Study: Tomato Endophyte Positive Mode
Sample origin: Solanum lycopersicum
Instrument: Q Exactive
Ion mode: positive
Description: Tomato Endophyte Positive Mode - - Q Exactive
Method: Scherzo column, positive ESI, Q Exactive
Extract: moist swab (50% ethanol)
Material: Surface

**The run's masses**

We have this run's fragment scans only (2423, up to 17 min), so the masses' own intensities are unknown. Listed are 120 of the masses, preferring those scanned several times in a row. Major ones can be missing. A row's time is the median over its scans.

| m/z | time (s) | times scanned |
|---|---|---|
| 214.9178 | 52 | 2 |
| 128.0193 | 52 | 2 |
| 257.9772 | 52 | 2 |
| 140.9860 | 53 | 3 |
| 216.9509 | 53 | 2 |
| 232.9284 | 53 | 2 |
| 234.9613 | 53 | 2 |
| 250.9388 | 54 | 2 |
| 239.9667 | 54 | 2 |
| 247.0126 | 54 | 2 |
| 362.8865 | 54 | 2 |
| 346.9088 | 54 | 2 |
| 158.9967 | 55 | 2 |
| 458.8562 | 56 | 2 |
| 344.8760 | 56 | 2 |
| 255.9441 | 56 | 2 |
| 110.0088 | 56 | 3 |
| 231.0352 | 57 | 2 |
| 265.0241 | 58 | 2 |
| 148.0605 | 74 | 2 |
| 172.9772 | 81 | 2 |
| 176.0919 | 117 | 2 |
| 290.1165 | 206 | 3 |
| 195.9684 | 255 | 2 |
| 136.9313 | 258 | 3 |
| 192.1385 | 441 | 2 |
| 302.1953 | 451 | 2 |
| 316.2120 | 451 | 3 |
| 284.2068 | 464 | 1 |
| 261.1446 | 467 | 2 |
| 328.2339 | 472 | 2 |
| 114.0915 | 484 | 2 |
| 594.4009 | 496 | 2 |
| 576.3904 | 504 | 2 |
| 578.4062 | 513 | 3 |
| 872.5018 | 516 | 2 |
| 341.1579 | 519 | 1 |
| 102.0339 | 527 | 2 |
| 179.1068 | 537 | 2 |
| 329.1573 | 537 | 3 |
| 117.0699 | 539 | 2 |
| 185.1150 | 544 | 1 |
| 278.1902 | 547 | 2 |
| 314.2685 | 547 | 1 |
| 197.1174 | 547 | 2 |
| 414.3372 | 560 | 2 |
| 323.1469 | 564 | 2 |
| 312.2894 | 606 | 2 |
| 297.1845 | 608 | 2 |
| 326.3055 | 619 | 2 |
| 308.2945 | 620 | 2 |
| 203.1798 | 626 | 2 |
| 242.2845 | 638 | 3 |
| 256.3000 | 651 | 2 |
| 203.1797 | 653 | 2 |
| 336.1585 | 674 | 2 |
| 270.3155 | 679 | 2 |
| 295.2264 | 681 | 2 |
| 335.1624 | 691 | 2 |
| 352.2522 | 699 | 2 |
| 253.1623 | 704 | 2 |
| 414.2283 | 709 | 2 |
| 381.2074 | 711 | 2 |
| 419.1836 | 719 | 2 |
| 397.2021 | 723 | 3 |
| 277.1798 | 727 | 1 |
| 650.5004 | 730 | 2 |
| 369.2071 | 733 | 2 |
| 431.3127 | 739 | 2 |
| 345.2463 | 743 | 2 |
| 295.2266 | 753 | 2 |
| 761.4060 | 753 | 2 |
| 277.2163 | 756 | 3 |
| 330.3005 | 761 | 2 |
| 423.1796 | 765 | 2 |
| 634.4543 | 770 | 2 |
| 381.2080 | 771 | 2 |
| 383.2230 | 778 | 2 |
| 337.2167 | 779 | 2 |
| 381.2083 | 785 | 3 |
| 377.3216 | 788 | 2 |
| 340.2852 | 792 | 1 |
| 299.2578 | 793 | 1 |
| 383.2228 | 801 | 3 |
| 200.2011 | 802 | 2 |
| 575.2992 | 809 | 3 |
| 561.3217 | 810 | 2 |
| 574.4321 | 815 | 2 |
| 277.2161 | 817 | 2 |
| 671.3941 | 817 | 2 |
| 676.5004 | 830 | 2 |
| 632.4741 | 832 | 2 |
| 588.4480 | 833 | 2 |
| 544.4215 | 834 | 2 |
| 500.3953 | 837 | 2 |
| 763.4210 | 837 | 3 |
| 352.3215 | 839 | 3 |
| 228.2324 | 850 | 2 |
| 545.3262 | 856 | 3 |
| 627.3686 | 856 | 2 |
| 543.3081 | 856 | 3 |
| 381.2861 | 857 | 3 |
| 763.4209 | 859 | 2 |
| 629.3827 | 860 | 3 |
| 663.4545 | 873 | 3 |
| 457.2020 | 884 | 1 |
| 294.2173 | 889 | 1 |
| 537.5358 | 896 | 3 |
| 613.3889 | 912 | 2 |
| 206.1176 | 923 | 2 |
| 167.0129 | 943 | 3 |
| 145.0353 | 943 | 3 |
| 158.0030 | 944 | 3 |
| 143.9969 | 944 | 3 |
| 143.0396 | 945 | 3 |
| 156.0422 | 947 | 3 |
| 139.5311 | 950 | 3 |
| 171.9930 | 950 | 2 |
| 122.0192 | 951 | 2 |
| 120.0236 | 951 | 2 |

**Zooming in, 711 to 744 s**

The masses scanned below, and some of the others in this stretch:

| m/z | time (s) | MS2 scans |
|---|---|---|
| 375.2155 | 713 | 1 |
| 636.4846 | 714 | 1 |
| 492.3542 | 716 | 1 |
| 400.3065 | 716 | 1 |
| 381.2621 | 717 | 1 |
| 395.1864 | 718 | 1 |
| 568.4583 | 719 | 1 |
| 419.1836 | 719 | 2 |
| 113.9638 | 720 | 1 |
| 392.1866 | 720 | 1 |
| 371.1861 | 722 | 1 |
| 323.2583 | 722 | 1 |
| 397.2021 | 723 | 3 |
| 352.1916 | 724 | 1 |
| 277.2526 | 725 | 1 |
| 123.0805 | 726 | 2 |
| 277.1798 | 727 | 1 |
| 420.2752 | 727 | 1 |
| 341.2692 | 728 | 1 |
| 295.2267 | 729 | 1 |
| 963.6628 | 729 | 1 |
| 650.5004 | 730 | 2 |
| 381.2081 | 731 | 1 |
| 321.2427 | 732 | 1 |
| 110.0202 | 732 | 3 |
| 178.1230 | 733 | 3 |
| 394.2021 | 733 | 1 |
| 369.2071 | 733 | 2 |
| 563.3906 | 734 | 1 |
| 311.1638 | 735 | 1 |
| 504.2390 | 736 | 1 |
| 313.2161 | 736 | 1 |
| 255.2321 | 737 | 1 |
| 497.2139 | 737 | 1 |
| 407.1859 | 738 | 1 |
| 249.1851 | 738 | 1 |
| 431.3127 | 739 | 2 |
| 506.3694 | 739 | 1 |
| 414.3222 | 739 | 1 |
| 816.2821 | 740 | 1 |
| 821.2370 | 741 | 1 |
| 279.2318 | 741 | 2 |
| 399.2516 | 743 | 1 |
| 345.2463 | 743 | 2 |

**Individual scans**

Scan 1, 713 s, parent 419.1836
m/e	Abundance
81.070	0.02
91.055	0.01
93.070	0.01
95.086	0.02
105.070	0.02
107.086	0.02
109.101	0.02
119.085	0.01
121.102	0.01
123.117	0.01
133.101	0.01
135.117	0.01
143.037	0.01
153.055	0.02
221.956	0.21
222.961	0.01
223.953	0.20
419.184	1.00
Tentative composition C24H28NaO5+. This ion alone may not settle the call.

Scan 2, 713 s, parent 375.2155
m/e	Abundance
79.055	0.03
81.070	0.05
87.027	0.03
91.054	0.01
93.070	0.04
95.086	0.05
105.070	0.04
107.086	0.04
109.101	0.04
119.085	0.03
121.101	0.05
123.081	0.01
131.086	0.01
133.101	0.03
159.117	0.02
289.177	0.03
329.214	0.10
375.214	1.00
Likely formula C20H32O5 ([M+Na]+, ion C20H32NaO5+).
Annotated peaks: 79.055 = C6H7+; 81.070 = C6H9+; 91.054 = C7H7+; 93.070 = C7H9+; 95.086 = C7H11+; 105.070 = C8H9+; 107.086 = C8H11+; 109.101 = C8H13+; 119.085 = C9H11+; 121.101 = C9H13+; 123.081 = C8H11O+; 131.086 = C10H11+; 133.101 = C10H13+; 159.117 = C12H15+; 289.177 = C16H26NaO3+ (loss of C4H6O2); 375.214 = C20H32NaO5+ precursor

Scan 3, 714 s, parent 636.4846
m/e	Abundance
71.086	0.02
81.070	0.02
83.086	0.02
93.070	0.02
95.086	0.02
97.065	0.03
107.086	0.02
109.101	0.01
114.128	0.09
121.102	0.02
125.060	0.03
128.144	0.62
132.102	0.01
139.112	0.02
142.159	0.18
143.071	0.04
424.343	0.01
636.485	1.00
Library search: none. Tentative formulas, best first: C37H66NO7+, score 0.77. Assuming C37H66NO7+: fragments: 143.071 C7H11O3+, 142.159 C9H20N+, 128.144 C8H18N+, 125.060 C7H9O2+, 114.128 C7H16N+, 97.065 C6H9O+.

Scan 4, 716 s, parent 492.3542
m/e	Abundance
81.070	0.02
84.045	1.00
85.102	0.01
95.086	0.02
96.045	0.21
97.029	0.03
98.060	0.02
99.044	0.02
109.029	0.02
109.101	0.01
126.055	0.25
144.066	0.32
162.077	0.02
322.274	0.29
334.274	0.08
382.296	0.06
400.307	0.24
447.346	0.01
Likely formula C25H49NO8 ([M+H]+, ion C25H50NO8+).
Annotated peaks: 84.045 = C4H6NO+; 96.045 = C5H6NO+; 126.055 = C6H8NO2+; 144.066 = C6H10NO3+; 382.296 = C22H40NO4+; 400.307 = C22H42NO5+ (loss of C3H8O3)
Chance of each structure for C25H49NO8 [M+H]+: CCCCCCCCCCCCCCCC(=O)NC1C(OCC(O)CO)OC(CO)C(O)C1O (in silico) (0.17); none of these (0.83)

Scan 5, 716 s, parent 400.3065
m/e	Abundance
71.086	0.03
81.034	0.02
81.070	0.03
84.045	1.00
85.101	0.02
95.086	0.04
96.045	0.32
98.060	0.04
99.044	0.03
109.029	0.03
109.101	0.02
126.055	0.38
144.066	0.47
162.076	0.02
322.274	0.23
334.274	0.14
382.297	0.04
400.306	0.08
Ion formula C22H42NO5+; adduct and structure open.
Annotated peaks: 84.045 = C4H6NO+; 96.045 = C5H6NO+; 98.060 = C5H8NO+; 126.055 = C6H8NO2+; 144.066 = C6H10NO3+; 322.274 = C20H36NO2+ (loss of C2H6O3); 334.274 = C21H36NO2+; 382.297 = C22H40NO4+ (loss of H2O); 400.306 = C22H42NO5+ precursor

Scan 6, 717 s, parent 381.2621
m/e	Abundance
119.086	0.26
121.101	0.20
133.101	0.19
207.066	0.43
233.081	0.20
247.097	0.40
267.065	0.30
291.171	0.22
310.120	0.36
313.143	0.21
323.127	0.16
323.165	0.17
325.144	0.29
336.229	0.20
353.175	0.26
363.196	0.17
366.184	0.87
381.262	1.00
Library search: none. Formula: undetermined. Fragments with one fitting formula: 133.101 C10H13+, 121.101 C9H13+, 119.086 C9H11+.

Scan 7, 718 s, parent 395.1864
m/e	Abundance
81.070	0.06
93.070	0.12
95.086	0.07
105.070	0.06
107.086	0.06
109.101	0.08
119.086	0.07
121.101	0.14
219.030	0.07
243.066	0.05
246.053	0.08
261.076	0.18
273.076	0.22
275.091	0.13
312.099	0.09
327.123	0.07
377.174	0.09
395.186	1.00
Precursor ion composition C24H27O5+; no structure assigned.
Annotated peaks: 81.070 = C6H9+; 93.070 = C7H9+; 95.086 = C7H11+; 105.070 = C8H9+; 107.086 = C8H11+; 109.101 = C8H13+; 119.086 = C9H11+; 121.101 = C9H13+; 219.030 = C11H7O5+; 243.066 = C14H11O4+; 246.053 = C13H10O5+•; 261.076 = C14H13O5+; 273.076 = C15H13O5+; 275.091 = C15H15O5+; 312.099 = C18H16O5+•; 327.123 = C19H19O5+ (loss of C5H8); 377.174 = C24H25O4+ (loss of H2O); 395.186 = C24H27O5+ precursor

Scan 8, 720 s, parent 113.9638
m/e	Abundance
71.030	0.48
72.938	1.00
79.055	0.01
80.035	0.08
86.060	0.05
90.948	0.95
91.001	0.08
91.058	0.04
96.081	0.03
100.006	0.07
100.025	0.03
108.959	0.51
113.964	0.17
Probably not a sample metabolite as such: iron adduct ion, FeC2H4NO+.

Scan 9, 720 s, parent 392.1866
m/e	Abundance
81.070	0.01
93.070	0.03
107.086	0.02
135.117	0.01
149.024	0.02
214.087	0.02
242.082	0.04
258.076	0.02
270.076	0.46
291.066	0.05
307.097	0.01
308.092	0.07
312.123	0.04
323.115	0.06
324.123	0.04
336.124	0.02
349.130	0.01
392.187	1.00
Likely formula C24H25NO4 ([M+H]+, ion C24H26NO4+).
Annotated peaks: 93.070 = C7H9+; 107.086 = C8H11+; 149.024 = C8H5O3+; 214.087 = C13H12NO2+; 242.082 = C14H12NO3+; 258.076 = C14H12NO4+; 270.076 = C15H12NO4+; 291.066 = C18H11O4+; 308.092 = C18H14NO4+ (loss of C6H12); 312.123 = C18H18NO4+ (loss of C6H8); 323.115 = C19H17NO4+•; 324.123 = C19H18NO4+ (loss of C5H8); 392.187 = C24H26NO4+ precursor
Chance of each structure for C24H25NO4 [M+H]+: CC(C)=CCCC1(C)C=Cc2c(cc3c(c2O)c(=O)c2cccc(O)c2n3C)O1 (0.11); C=C(C)C1CCC2(C)CC1c1c(cc3c(c1O)c(=O)c1cccc(O)c1n3C)O2 (0.08); none of these (0.81)

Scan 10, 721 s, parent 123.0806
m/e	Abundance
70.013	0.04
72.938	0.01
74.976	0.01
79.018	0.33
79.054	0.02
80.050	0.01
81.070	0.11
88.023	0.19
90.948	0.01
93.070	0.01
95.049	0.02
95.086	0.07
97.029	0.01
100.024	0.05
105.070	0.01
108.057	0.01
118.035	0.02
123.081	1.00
Likely formula C8H10O ([M+H]+, ion C8H11O+).
Annotated peaks: 79.018 = C5H3O+ (loss of C3H8); 79.054 = C6H7+ (loss of C2H4O); 81.070 = C6H9+ (loss of C2H2O); 95.049 = C6H7O+ (loss of C2H4); 95.086 = C7H11+ (loss of CO); 105.070 = C8H9+ (loss of H2O); 123.081 = C8H11O+ precursor
Chance of each structure for C8H10O [M+H]+: 4-Ethylphenol, CCc1ccc(O)cc1 (0.13); 1-Phenylethanol, CC(O)c1ccccc1 (0.05); 2-Methylbenzyl alcohol, Cc1ccccc1CO (0.04); 2,6-Xylenol, Cc1cccc(C)c1O (0.03); none of these (0.75)

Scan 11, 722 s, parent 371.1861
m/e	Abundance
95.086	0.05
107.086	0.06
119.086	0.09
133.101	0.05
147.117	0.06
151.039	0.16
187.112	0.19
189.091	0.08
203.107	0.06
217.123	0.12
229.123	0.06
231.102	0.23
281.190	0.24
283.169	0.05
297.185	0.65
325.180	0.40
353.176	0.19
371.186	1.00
Tentative composition C22H27O5+.
Annotated peaks: 95.086 = C7H11+; 107.086 = C8H11+; 119.086 = C9H11+; 133.101 = C10H13+; 147.117 = C11H15+; 151.039 = C8H7O3+; 187.112 = C13H15O+; 189.091 = C12H13O2+; 203.107 = C13H15O2+; 217.123 = C14H17O2+; 229.123 = C15H17O2+; 231.102 = C14H15O3+; 281.190 = C20H25O+ (loss of C2H2O4); 283.169 = C19H23O2+ (loss of C3H4O3); 297.185 = C20H25O2+ (loss of C2H2O3); 325.180 = C21H25O3+ (loss of CH2O2); 353.176 = C22H25O4+ (loss of H2O); 371.186 = C22H27O5+ precursor

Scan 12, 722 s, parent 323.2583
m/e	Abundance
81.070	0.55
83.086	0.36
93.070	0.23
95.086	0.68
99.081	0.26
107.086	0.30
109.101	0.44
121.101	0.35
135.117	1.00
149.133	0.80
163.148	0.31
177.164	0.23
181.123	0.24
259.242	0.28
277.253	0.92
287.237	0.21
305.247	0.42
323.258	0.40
Likely formula C20H34O3 ([M+H]+, ion C20H35O3+).
Annotated peaks: 81.070 = C6H9+; 83.086 = C6H11+; 93.070 = C7H9+; 95.086 = C7H11+; 99.081 = C6H11O+; 107.086 = C8H11+; 109.101 = C8H13+; 121.101 = C9H13+; 135.117 = C10H15+; 149.133 = C11H17+; 163.148 = C12H19+; 177.164 = C13H21+; 181.123 = C11H17O2+; 259.242 = C19H31+ (loss of CH2O2 + H2O); 277.253 = C19H33O+ (loss of CH2O2); 287.237 = C20H31O+ (loss of 2 H2O); 305.247 = C20H33O2+ (loss of H2O); 323.258 = C20H35O3+ precursor
Chance of each structure for C20H34O3 [M+H]+: Imbricatolic Acid, C=C1CCC2C(C)(C(=O)O)CCCC2(C)C1CCC(C)CCO (0.13); none of these (0.87)

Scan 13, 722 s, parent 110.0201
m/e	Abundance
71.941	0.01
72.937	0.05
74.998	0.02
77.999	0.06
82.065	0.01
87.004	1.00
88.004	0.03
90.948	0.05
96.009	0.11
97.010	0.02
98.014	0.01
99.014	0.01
Reads as inorganic or metal-containing ion.

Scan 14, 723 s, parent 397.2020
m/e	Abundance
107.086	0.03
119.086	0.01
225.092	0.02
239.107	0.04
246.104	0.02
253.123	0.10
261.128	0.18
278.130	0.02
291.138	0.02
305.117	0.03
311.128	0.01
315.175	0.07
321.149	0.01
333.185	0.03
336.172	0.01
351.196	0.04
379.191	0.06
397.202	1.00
Tentative composition C24H29O5+. A better scan would help confirm this.
Annotated peaks: 107.086 = C8H11+; 119.086 = C9H11+; 225.092 = C15H13O2+; 239.107 = C16H15O2+; 253.123 = C17H17O2+; 261.128 = C19H17O+; 278.130 = C19H18O2+•; 291.138 = C20H19O2+; 311.128 = C19H19O4+ (loss of C5H10O); 315.175 = C23H23O+; 321.149 = C21H21O3+ (loss of C3H8O2); 333.185 = C23H25O2+ (loss of CH2O2 + H2O); 351.196 = C23H27O3+ (loss of CH2O2); 379.191 = C24H27O4+ (loss of H2O); 397.202 = C24H29O5+ precursor

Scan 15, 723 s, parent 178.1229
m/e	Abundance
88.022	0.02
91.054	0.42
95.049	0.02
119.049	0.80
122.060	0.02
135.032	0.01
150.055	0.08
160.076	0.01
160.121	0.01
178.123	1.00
Ion formula C11H16NO+; adduct and structure open.
Annotated peaks: 91.054 = C7H7+ (loss of C4H9NO); 119.049 = C8H7O+ (loss of C3H9N); 178.123 = C11H16NO+ precursor
Chance of each structure for C11H16NO [M]+: [(E)-2-(4-hydroxyphenyl)ethenyl]-trimethylazanium, C[N+](C)(C)C=Cc1ccc(O)cc1 (0.12); trimethyl(phenacyl)azanium, C[N+](C)(C)CC(=O)c1ccccc1 (0.10); trimethyl-(4-methylbenzoyl)azanium, Cc1ccc(C(=O)[N+](C)(C)C)cc1 (0.06); (2-formylphenyl)methyl-trimethylazanium, C[N+](C)(C)Cc1ccccc1C=O (0.05); none of these (0.67)

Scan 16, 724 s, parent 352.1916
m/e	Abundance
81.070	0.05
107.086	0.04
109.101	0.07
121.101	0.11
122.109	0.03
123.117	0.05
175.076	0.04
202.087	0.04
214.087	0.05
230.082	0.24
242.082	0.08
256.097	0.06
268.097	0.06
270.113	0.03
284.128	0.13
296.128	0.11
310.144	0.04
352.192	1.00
Reads as metal adduct ion.

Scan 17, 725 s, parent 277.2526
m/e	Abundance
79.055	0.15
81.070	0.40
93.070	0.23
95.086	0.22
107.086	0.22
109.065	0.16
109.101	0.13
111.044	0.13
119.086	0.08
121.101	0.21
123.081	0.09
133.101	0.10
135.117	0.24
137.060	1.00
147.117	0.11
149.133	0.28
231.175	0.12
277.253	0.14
Ion formula C19H33O+; adduct and structure open.
Annotated peaks: 79.055 = C6H7+; 81.070 = C6H9+; 93.070 = C7H9+; 95.086 = C7H11+; 107.086 = C8H11+; 109.065 = C7H9O+; 109.101 = C8H13+; 119.086 = C9H11+; 121.101 = C9H13+; 123.081 = C8H11O+; 133.101 = C10H13+; 135.117 = C10H15+; 147.117 = C11H15+; 149.133 = C11H17+; 277.253 = C19H33O+ precursor
Chance of each structure for C19H32O [M+H]+: 5alpha-Androstan-3beta-ol, CC12CCCC1C1CCC3CC(O)CCC3(C)C1CC2 (0.11); none of these (0.89)

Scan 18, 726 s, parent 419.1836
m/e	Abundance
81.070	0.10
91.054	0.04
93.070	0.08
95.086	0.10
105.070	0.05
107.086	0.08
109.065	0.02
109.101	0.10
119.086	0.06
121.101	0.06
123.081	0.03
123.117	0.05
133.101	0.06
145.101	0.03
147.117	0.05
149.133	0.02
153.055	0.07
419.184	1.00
Level 4: C21H32O6 | [M+K]+.
Annotated peaks: 81.070 = C6H9+; 91.054 = C7H7+; 93.070 = C7H9+; 95.086 = C7H11+; 105.070 = C8H9+; 107.086 = C8H11+; 109.065 = C7H9O+; 109.101 = C8H13+; 119.086 = C9H11+; 121.101 = C9H13+; 123.081 = C8H11O+; 123.117 = C9H15+; 133.101 = C10H13+; 145.101 = C11H13+; 147.117 = C11H15+; 149.133 = C11H17+; 153.055 = C8H9O3+; 419.184 = C21H32KO6+ precursor

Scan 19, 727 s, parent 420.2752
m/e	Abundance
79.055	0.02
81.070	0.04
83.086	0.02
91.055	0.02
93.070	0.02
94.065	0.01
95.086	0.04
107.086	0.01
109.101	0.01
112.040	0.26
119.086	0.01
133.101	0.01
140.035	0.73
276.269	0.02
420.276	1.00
Ion formula C24H38NO5+; adduct and structure open.
Annotated peaks: 81.070 = C6H9+; 95.086 = C7H11+; 112.040 = C5H6NO2+; 140.035 = C6H6NO3+; 420.276 = C24H38NO5+ precursor

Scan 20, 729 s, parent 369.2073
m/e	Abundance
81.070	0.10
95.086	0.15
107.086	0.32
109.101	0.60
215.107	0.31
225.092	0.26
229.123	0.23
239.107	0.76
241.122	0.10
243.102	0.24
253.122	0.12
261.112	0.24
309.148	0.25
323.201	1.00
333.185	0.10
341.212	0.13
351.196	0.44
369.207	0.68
Precursor ion composition C23H29O4+; no structure assigned.
Annotated peaks: 81.070 = C6H9+; 95.086 = C7H11+; 107.086 = C8H11+; 109.101 = C8H13+; 215.107 = C14H15O2+; 225.092 = C15H13O2+; 229.123 = C15H17O2+; 239.107 = C16H15O2+; 241.122 = C16H17O2+; 243.102 = C15H15O3+; 253.122 = C17H17O2+; 261.112 = C15H17O4+; 309.148 = C20H21O3+ (loss of C3H8O); 323.201 = C22H27O2+ (loss of CH2O2); 333.185 = C23H25O2+ (loss of 2 H2O); 341.212 = C22H29O3+ (loss of CO); 351.196 = C23H27O3+ (loss of H2O); 369.207 = C23H29O4+ precursor

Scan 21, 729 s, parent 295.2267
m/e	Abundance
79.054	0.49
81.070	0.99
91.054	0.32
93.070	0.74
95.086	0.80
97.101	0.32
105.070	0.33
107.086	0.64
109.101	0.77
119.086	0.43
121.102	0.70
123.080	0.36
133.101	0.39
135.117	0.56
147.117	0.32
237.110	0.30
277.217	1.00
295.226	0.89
Ion formula C18H31O3+; adduct and structure open.
Annotated peaks: 79.054 = C6H7+; 81.070 = C6H9+; 91.054 = C7H7+; 93.070 = C7H9+; 95.086 = C7H11+; 97.101 = C7H13+; 105.070 = C8H9+; 107.086 = C8H11+; 109.101 = C8H13+; 119.086 = C9H11+; 121.102 = C9H13+; 123.080 = C8H11O+; 133.101 = C10H13+; 135.117 = C10H15+; 147.117 = C11H15+; 277.217 = C18H29O2+ (loss of H2O); 295.226 = C18H31O3+ precursor

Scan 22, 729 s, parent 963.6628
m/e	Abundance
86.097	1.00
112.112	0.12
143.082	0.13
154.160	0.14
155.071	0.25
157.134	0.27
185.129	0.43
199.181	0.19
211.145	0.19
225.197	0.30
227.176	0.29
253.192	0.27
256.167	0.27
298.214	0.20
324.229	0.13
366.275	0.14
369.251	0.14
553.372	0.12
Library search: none. Formula: undetermined. Fragments with one fitting formula: 157.134 C8H17N2O+, 155.071 C8H11O3+, 154.160 C10H20N+, 143.082 C6H11N2O2+, 112.112 C7H14N+, 86.097 C5H12N+.

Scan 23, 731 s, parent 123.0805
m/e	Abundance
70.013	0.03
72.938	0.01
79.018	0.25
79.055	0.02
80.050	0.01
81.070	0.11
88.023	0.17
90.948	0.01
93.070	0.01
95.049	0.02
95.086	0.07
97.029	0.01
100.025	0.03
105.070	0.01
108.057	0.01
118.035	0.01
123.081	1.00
Likely formula C8H10O ([M+H]+, ion C8H11O+).
Annotated peaks: 79.018 = C5H3O+ (loss of C3H8); 79.055 = C6H7+ (loss of C2H4O); 81.070 = C6H9+ (loss of C2H2O); 93.070 = C7H9+ (loss of CH2O); 95.049 = C6H7O+ (loss of C2H4); 95.086 = C7H11+ (loss of CO); 105.070 = C8H9+ (loss of H2O); 123.081 = C8H11O+ precursor
Chance of each structure for C8H10O [M+H]+: 4-Ethylphenol, CCc1ccc(O)cc1 (0.13); 1-Phenylethanol, CC(O)c1ccccc1 (0.05); 2-Methylbenzyl alcohol, Cc1ccccc1CO (0.04); 2,6-Xylenol, Cc1cccc(C)c1O (0.03); none of these (0.75)

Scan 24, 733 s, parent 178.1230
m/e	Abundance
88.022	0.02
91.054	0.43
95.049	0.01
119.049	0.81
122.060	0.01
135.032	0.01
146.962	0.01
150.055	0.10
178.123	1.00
Ion formula C11H16NO+; adduct and structure open.
Annotated peaks: 91.054 = C7H7+ (loss of C4H9NO); 119.049 = C8H7O+ (loss of C3H9N); 178.123 = C11H16NO+ precursor
Chance of each structure for C11H16NO [M]+: [(E)-2-(4-hydroxyphenyl)ethenyl]-trimethylazanium, C[N+](C)(C)C=Cc1ccc(O)cc1 (0.12); trimethyl(phenacyl)azanium, C[N+](C)(C)CC(=O)c1ccccc1 (0.10); trimethyl-(4-methylbenzoyl)azanium, Cc1ccc(C(=O)[N+](C)(C)C)cc1 (0.06); (2-formylphenyl)methyl-trimethylazanium, C[N+](C)(C)Cc1ccccc1C=O (0.05); none of these (0.67)

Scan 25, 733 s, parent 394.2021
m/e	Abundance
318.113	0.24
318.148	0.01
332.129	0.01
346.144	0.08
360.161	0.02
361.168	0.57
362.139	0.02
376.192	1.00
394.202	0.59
Formula only (level 4): ion C24H28NO4+; adduct uncertain.
Annotated peaks: 346.144 = C22H20NO3+; 361.168 = C23H23NO3+•; 376.192 = C24H26NO3+ (loss of H2O); 394.202 = C24H28NO4+ precursor

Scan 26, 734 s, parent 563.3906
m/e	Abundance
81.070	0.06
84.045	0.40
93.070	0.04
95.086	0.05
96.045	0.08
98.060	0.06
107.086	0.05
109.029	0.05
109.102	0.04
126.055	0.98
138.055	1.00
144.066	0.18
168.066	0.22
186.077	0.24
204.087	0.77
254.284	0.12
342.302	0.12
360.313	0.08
Likely formula C28H54N2O9 ([M+H]+, ion C28H55N2O9+). Likely class: Organooxygen compounds.
Annotated peaks: 81.070 = C6H9+; 84.045 = C4H6NO+; 93.070 = C7H9+; 95.086 = C7H11+; 96.045 = C5H6NO+; 98.060 = C5H8NO+; 107.086 = C8H11+; 109.029 = C6H5O2+; 109.102 = C8H13+; 126.055 = C6H8NO2+; 138.055 = C7H8NO2+; 144.066 = C6H10NO3+; 168.066 = C8H10NO3+; 186.077 = C8H12NO4+; 204.087 = C8H14NO5+; 254.284 = C17H36N+; 342.302 = C20H40NO3+; 360.313 = C20H42NO4+

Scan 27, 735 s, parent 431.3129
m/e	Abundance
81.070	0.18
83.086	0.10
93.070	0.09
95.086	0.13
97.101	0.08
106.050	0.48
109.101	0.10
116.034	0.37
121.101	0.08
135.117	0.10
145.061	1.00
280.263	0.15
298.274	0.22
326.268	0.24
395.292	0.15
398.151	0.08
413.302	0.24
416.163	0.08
Likely formula C22H42N2O6 ([M+H]+, ion C22H43N2O6+).
Annotated peaks: 81.070 = C6H9+; 83.086 = C6H11+; 93.070 = C7H9+; 95.086 = C7H11+; 97.101 = C7H13+; 106.050 = C3H8NO3+; 109.101 = C8H13+; 116.034 = C4H6NO3+; 121.101 = C9H13+; 135.117 = C10H15+; 145.061 = C5H9N2O3+; 280.263 = C18H34NO+; 298.274 = C18H36NO2+; 326.268 = C19H36NO3+; 395.292 = C22H39N2O4+ (loss of 2 H2O); 413.302 = C22H41N2O5+ (loss of H2O)

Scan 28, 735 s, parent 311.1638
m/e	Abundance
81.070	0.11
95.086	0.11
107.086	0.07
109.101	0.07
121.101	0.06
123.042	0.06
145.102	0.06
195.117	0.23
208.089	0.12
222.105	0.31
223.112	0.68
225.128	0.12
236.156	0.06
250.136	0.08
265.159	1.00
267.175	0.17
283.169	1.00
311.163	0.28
Ion formula C20H23O3+; adduct and structure open.
Annotated peaks: 81.070 = C6H9+; 95.086 = C7H11+; 107.086 = C8H11+; 109.101 = C8H13+; 121.101 = C9H13+; 145.102 = C11H13+; 195.117 = C15H15+; 208.089 = C15H12O+•; 222.105 = C16H14O+•; 223.112 = C16H15O+ (loss of C4H8O2); 225.128 = C16H17O+ (loss of C4H6O2); 265.159 = C19H21O+ (loss of CH2O2); 267.175 = C19H23O+ (loss of CO2); 283.169 = C19H23O2+ (loss of CO); 311.163 = C20H23O3+ precursor

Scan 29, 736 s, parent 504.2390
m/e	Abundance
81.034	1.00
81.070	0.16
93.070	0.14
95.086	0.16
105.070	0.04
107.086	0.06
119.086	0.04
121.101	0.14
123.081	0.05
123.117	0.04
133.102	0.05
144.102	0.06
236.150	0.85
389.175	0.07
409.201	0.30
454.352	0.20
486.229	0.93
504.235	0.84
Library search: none. Tentative formulas, best first: C30H34NO6+, score 0.88; C25H39NNaO6S+, score 0.09. Assuming C30H34NO6+: assigned product ions: 486.229 C30H32NO5+, 409.201 C25H29O5+, 389.175 C25H25O4+, 236.150 C10H22NO5+, 144.102 C7H14NO2+, 133.102 C10H13+, 123.117 C9H15+, 123.081 C8H11O+, 121.101 C9H13+, 119.086 C9H11+, 107.086 C8H11+, 105.070 C8H9+, 95.086 C7H11+, 93.070 C7H9+, 81.070 C6H9+, 81.034 C5H5O+. Neutral losses: H2O to 486.229.

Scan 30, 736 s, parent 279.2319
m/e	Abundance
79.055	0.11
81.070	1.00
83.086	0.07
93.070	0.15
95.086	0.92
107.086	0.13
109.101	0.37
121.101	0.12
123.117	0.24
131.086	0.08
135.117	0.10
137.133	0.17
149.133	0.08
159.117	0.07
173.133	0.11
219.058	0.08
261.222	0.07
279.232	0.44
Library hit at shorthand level: FA 18:3 | C18H30O2 | [M+H]+.
Annotated peaks: 79.055 = C6H7+; 81.070 = C6H9+; 83.086 = C6H11+; 93.070 = C7H9+; 95.086 = C7H11+; 107.086 = C8H11+; 109.101 = C8H13+; 121.101 = C9H13+; 123.117 = C9H15+; 131.086 = C10H11+; 135.117 = C10H15+; 137.133 = C10H17+; 149.133 = C11H17+; 261.222 = C18H29O+ (loss of H2O); 279.232 = C18H31O2+ precursor

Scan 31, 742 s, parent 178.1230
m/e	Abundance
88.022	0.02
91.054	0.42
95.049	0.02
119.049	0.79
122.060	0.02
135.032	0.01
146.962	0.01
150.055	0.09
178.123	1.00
Ion formula C11H16NO+; adduct and structure open.
Annotated peaks: 91.054 = C7H7+ (loss of C4H9NO); 119.049 = C8H7O+ (loss of C3H9N); 178.123 = C11H16NO+ precursor
Chance of each structure for C11H16NO [M]+: [(E)-2-(4-hydroxyphenyl)ethenyl]-trimethylazanium, C[N+](C)(C)C=Cc1ccc(O)cc1 (0.12); trimethyl(phenacyl)azanium, C[N+](C)(C)CC(=O)c1ccccc1 (0.10); trimethyl-(4-methylbenzoyl)azanium, Cc1ccc(C(=O)[N+](C)(C)C)cc1 (0.06); (2-formylphenyl)methyl-trimethylazanium, C[N+](C)(C)Cc1ccccc1C=O (0.05); none of these (0.67)

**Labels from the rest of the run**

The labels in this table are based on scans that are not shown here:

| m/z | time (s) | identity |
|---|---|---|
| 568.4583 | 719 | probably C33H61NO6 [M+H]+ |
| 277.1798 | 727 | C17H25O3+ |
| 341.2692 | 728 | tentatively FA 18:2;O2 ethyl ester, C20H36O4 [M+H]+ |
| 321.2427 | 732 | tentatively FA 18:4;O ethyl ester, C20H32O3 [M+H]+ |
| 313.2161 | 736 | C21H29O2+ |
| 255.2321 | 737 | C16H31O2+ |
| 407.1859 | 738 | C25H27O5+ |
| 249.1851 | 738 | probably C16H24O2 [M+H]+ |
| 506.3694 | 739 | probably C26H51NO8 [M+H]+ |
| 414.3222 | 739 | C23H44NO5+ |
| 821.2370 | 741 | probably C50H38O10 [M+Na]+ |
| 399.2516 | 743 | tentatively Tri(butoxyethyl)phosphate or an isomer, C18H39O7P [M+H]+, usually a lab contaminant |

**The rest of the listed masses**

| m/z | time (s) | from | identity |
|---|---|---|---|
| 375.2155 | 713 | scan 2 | probably C20H32O5 [M+Na]+ |
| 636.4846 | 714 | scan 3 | unknown |
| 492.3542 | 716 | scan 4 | probably C25H49NO8 [M+H]+ |
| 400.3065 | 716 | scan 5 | C22H42NO5+ |
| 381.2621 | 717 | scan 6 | unknown |
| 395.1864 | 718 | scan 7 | C24H27O5+ |
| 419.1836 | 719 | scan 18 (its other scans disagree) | probably C21H32O6 [M+K]+ |
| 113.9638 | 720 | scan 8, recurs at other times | probably an iron adduct ion (perhaps background, or a peak's tail) |
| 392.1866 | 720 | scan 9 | probably C24H25NO4 [M+H]+ |
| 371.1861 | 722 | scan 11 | tentatively C22H27O5+ |
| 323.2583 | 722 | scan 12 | probably C20H34O3 [M+H]+ |
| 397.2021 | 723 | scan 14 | tentatively C24H29O5+ |
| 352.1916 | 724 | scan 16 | probably a metal adduct ion |
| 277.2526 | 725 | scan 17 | C19H33O+ |
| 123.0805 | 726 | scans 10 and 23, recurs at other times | probably C8H10O [M+H]+ (perhaps background, or a peak's tail) |
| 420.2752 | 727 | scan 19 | C24H38NO5+ |
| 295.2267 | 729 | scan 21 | C18H31O3+ |
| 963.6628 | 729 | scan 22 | unknown |
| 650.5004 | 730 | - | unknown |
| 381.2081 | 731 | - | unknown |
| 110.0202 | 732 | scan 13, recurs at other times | probably an inorganic or metal-containing ion (perhaps background, or a peak's tail) |
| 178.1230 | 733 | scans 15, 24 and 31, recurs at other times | C11H16NO+ (perhaps background, or a peak's tail) |
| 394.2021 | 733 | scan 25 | C24H28NO4+ |
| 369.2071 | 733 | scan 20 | C23H29O4+ |
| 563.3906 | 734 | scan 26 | probably C28H54N2O9 [M+H]+ |
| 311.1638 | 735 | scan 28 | C20H23O3+ |
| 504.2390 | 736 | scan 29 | unknown |
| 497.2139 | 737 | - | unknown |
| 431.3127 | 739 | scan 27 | probably C22H42N2O6 [M+H]+ |
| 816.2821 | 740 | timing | probably [M+NH4]+ of the molecule that gives 821.2370 (C50H38O10) |
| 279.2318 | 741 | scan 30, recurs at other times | putatively FA 18:3, C18H30O2 [M+H]+ (perhaps background, or a peak's tail) |
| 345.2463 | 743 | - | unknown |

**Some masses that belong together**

- At 741 s, 2 masses probably come from one molecule, C50H38O10: 821.2370 [M+Na]+ and 816.2821 [M+NH4]+.